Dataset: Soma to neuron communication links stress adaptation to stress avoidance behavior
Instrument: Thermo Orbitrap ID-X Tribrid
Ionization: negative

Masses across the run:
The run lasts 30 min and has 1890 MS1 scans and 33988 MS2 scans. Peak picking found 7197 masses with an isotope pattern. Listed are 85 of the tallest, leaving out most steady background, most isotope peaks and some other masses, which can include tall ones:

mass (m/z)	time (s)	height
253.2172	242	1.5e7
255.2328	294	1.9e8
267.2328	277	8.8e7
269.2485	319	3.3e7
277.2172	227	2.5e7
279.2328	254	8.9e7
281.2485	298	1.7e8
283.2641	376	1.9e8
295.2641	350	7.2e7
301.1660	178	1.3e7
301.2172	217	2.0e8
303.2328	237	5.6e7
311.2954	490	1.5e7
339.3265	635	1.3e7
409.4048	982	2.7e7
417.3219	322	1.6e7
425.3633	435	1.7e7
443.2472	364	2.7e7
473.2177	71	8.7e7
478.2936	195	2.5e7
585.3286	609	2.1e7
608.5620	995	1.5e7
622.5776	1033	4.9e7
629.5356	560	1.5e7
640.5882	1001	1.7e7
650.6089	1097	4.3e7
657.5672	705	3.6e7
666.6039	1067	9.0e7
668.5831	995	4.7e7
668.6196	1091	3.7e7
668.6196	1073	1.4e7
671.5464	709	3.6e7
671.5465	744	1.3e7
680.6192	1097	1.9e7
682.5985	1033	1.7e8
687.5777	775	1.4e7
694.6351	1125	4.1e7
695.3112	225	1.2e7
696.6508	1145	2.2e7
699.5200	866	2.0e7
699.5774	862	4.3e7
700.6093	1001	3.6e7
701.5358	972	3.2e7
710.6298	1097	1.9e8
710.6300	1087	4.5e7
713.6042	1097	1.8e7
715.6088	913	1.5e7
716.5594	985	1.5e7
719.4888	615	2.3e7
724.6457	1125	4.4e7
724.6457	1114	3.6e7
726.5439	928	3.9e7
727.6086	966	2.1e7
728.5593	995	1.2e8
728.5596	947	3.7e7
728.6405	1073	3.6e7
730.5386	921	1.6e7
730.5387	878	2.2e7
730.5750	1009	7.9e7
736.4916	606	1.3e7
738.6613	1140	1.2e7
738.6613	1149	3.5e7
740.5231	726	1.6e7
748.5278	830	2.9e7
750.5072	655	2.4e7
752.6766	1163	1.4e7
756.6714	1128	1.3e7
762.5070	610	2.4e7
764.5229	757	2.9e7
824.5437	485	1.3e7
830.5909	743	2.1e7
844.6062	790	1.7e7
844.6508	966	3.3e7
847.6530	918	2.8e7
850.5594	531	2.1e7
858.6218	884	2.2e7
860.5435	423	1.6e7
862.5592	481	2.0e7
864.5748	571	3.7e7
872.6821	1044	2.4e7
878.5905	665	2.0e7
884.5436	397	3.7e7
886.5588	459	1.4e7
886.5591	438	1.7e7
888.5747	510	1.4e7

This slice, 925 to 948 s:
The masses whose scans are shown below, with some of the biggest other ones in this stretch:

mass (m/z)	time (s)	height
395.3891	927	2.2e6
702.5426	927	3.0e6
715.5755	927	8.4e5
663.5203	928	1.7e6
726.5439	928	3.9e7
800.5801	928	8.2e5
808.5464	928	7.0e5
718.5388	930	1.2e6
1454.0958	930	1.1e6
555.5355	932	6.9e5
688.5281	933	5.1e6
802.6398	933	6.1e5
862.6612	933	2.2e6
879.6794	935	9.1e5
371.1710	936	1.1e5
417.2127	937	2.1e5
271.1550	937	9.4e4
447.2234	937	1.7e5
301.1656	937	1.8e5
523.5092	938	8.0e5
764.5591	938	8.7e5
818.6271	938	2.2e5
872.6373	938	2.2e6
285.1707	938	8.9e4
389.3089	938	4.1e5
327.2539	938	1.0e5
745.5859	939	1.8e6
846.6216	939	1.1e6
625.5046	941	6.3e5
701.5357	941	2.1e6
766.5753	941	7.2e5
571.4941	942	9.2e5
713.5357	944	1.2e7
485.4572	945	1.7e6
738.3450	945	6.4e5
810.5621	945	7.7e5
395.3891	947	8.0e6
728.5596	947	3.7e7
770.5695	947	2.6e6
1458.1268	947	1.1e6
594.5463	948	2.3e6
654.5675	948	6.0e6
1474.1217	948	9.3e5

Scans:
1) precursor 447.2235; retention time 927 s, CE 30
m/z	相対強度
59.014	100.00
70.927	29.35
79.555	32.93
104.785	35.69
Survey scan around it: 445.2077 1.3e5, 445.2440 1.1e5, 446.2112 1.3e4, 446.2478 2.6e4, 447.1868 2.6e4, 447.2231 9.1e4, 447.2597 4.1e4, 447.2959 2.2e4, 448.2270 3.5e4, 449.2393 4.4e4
Ion formula C21H35O10-; adduct and structure open. This scan alone may not settle the call. Confidence 0.94.
Peak assignments:
59.014 C2H3O2-

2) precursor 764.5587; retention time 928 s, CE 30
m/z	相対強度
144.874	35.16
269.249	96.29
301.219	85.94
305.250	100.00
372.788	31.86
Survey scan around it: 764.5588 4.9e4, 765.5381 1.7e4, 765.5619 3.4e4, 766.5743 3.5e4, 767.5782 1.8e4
C44H79NO7P-; most likely C44H80NO7P as [M-H]-. No structure assigned. This scan alone may not settle the call. Confidence 0.70.
Peak assignments:
269.249 C17H33O2-

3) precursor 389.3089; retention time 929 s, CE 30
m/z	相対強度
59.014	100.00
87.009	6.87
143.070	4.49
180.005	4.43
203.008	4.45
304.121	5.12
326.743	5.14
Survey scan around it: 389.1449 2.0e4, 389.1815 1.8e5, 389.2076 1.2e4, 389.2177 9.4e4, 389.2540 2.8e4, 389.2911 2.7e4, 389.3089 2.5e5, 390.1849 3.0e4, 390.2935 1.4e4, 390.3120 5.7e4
Candidate ion formulas, none certain: C22H45O3S- 0.21. The spectrum may be mixed.

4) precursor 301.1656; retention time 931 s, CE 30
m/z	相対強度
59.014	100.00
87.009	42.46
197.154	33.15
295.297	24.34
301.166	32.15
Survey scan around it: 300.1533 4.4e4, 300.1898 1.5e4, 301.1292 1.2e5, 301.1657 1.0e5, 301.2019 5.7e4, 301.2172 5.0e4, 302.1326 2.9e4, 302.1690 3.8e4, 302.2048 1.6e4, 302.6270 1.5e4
Ion formula C15H25O6-; adduct and structure open. Confidence 0.97.
Peak assignments:
301.166 C15H25O6- precursor
197.154 C12H21O2-
87.009 C3H3O3-
59.014 C2H3O2-

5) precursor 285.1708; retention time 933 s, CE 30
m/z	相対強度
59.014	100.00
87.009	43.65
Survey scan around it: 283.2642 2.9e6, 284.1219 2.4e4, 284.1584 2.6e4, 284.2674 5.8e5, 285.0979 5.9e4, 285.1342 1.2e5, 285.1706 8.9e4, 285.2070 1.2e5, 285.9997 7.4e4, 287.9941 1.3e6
Ion formula C15H25O5-; adduct and structure open. Confidence 0.93.
Peak assignments:
87.009 C3H3O3-
59.014 C2H3O2-

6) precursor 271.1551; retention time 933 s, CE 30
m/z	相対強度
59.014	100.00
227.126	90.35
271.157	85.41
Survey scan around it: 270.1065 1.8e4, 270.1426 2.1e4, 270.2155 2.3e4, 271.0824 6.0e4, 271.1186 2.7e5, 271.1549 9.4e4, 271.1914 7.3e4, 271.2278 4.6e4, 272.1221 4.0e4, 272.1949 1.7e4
Best ion formula, uncertain: C14H23O5-. Confidence 0.66. The spectrum may be mixed.
Peak assignments:
271.157 C14H23O5- precursor
59.014 C2H3O2-

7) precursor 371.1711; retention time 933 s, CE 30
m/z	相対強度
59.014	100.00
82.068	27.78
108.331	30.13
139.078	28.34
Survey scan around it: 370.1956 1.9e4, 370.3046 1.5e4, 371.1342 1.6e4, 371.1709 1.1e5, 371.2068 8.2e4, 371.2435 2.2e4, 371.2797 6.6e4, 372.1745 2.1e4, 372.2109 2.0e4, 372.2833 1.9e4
Ion formula C18H27O8-; adduct and structure open. This scan alone may not settle the call. Confidence 0.97. The spectrum may be mixed.
Peak assignments:
59.014 C2H3O2-

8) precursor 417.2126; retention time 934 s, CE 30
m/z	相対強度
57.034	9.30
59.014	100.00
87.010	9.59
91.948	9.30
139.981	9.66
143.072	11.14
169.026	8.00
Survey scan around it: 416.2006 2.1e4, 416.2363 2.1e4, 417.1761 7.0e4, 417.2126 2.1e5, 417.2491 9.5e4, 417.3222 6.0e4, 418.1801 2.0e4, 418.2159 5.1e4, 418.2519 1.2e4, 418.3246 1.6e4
Ion formula C20H33O9-; adduct and structure open. Confidence 0.97.
Peak assignments:
143.072 C7H11O3-
59.014 C2H3O2-
57.034 C3H5O-

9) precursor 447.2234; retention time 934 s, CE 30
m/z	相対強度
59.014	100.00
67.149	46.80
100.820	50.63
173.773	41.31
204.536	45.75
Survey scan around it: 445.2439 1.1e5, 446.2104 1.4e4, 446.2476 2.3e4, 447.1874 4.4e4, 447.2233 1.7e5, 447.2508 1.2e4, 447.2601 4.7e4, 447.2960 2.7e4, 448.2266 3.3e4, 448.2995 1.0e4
Ion formula C21H35O10-; adduct and structure open. This scan alone may not settle the call. Much of the strong signal is not assigned to this ion.

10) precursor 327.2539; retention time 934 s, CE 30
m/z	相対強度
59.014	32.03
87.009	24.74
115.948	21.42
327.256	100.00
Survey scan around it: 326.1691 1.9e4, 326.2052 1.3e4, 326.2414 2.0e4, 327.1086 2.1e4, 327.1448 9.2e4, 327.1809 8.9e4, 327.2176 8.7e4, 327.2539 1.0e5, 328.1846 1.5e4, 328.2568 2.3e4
Best ion formula, uncertain: C19H35O4-. Confidence 0.82. The spectrum may be mixed.
Peak assignments:
327.256 C19H35O4- precursor
87.009 C3H3O3-
59.014 C2H3O2-

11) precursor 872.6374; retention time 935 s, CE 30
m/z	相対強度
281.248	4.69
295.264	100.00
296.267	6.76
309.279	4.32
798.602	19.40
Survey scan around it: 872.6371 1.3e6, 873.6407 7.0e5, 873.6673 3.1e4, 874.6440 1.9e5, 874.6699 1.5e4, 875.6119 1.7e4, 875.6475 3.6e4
PC 19:1_19:1, C46H88NO8P, [M+CH3COO]-; phosphatidylcholine by its class-specific fragments.
Peak assignments:
798.602 C45H85NO8P-
309.279 C20H37O2-
295.264 C19H35O2-
281.248 C18H33O2-

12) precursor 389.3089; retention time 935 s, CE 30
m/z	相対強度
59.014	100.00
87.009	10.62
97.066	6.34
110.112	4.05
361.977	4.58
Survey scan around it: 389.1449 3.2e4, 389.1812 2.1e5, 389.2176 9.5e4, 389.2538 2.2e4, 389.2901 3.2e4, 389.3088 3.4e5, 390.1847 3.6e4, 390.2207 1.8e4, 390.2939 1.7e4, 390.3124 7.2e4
Candidate ion formulas, none certain: C22H45O3S- 0.83. If right, neutral C22H46O3S, [M-H]-. Assuming C22H45O3S-: fragment formulas: 97.066 C6H9O-, 87.009 C3H3O3-, 59.014 C2H3O2-. The spectrum may be mixed.

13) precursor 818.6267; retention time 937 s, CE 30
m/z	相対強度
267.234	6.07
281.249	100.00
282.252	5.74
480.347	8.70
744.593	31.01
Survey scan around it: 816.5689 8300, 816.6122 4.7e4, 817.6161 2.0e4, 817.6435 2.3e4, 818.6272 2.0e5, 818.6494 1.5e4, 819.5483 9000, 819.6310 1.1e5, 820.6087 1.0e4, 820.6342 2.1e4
Ion formula C45H89NO9P-; adduct and structure open. Confidence 0.99. Class: Glycerophospholipids.
Peak assignments:
744.593 C42H83NO7P-
281.249 C18H33O2-
267.234 C17H31O2-

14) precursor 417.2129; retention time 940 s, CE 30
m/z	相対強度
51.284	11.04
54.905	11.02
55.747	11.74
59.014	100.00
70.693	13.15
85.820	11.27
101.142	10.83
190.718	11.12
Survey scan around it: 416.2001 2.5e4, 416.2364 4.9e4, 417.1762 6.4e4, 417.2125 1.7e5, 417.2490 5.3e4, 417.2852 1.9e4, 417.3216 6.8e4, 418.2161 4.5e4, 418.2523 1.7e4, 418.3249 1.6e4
Ion formula C20H33O9-; adduct and structure open. This scan alone may not settle the call. Confidence 0.95. The spectrum may be mixed.
Peak assignments:
59.014 C2H3O2-

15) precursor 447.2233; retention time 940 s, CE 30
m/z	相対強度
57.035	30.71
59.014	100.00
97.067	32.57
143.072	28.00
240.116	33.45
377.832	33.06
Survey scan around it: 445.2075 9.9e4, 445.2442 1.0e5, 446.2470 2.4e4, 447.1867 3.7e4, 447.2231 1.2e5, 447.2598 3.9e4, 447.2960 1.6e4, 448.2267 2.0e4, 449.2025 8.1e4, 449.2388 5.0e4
Best ion formula, uncertain: C21H35O10-. Confidence 0.78.
Peak assignments:
240.116 C16H16O2-•
143.072 C7H11O3-
97.067 C6H9O-
59.014 C2H3O2-
57.035 C3H5O-

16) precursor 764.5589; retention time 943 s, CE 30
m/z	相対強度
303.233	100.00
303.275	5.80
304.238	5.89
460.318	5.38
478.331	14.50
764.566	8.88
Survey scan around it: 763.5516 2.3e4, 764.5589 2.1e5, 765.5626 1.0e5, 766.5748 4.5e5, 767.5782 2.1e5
Best ion formula, uncertain: C44H79NO7P-.
Peak assignments:
764.566 C44H79NO7P- precursor
478.331 C24H49NO6P-
303.233 C20H31O2-

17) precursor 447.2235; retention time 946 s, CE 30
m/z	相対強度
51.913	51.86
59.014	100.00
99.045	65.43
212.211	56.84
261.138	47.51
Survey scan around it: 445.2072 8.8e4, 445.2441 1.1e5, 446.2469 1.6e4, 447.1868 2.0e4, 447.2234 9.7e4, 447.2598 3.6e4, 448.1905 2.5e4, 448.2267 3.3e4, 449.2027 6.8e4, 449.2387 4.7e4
Ion formula C21H35O10-; adduct and structure open. This scan alone may not settle the call. Confidence 0.95.
Peak assignments:
99.045 C5H7O2-
59.014 C2H3O2-

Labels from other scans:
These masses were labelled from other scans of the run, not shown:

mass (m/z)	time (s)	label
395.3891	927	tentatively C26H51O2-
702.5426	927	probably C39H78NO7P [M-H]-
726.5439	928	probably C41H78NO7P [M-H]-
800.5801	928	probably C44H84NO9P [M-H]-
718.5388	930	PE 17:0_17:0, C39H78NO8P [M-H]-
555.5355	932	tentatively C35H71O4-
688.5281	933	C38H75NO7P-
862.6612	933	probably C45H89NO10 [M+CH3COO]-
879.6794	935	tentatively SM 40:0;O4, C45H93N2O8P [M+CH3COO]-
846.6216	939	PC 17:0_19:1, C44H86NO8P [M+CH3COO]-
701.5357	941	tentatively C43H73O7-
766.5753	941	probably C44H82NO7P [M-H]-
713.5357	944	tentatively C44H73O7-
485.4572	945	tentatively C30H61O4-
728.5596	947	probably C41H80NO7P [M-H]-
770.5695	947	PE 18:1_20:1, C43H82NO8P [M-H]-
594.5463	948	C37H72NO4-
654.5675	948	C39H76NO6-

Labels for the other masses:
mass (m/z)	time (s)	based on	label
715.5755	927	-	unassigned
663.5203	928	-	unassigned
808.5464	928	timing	probably [M-H+CH3COONa]- of the molecule that gives 726.5439 (C41H78NO7P)
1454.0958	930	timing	probably [2M-H]- of the molecule that gives 726.5439 (C41H78NO7P)
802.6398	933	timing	probably [M-H]- of the molecule that gives 862.6612 (C45H89NO10)
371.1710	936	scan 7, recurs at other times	probably C18H27O8- (the spectrum may be mixed) (perhaps background, or a peak's tail)
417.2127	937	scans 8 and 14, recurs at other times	C20H33O9- (perhaps background, or a peak's tail)
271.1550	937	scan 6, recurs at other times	tentatively C14H23O5- (the spectrum may be mixed) (perhaps background, or a peak's tail)
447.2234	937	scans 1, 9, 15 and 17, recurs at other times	probably C21H35O10- (perhaps background, or a peak's tail)
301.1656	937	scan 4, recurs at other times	C15H25O6- (perhaps background, or a peak's tail)
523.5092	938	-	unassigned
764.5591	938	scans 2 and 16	probably C44H80NO7P [M-H]-
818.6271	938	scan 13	C45H89NO9P-
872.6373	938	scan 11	PC 19:1_19:1, C46H88NO8P [M+CH3COO]-
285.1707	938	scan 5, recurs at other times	C15H25O5- (perhaps background, or a peak's tail)
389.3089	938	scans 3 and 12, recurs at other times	unassigned (perhaps background, or a peak's tail)
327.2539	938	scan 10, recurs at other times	tentatively C19H35O4- (the spectrum may be mixed) (perhaps background, or a peak's tail)
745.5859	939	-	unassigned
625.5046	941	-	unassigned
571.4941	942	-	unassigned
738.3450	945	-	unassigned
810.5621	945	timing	probably [M-H+CH3COONa]- of the molecule that gives 728.5596 (C41H80NO7P)
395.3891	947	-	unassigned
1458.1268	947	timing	probably [2M-H]- of the molecule that gives 728.5596 (C41H80NO7P)
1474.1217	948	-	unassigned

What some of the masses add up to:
- At 928 s, 3 masses probably come from one molecule, C41H78NO7P: 726.5439 [M-H]-, 808.5464 [M-H+CH3COONa]- and 1454.0958 [2M-H]-.
- At 933 s, 2 masses probably come from one molecule, C45H89NO10: 862.6612 [M+CH3COO]- and 802.6398 [M-H]-.
- At 947 s, 3 masses probably come from one molecule, C41H80NO7P: 728.5596 [M-H]-, 810.5621 [M-H+CH3COONa]- and 1458.1268 [2M-H]-.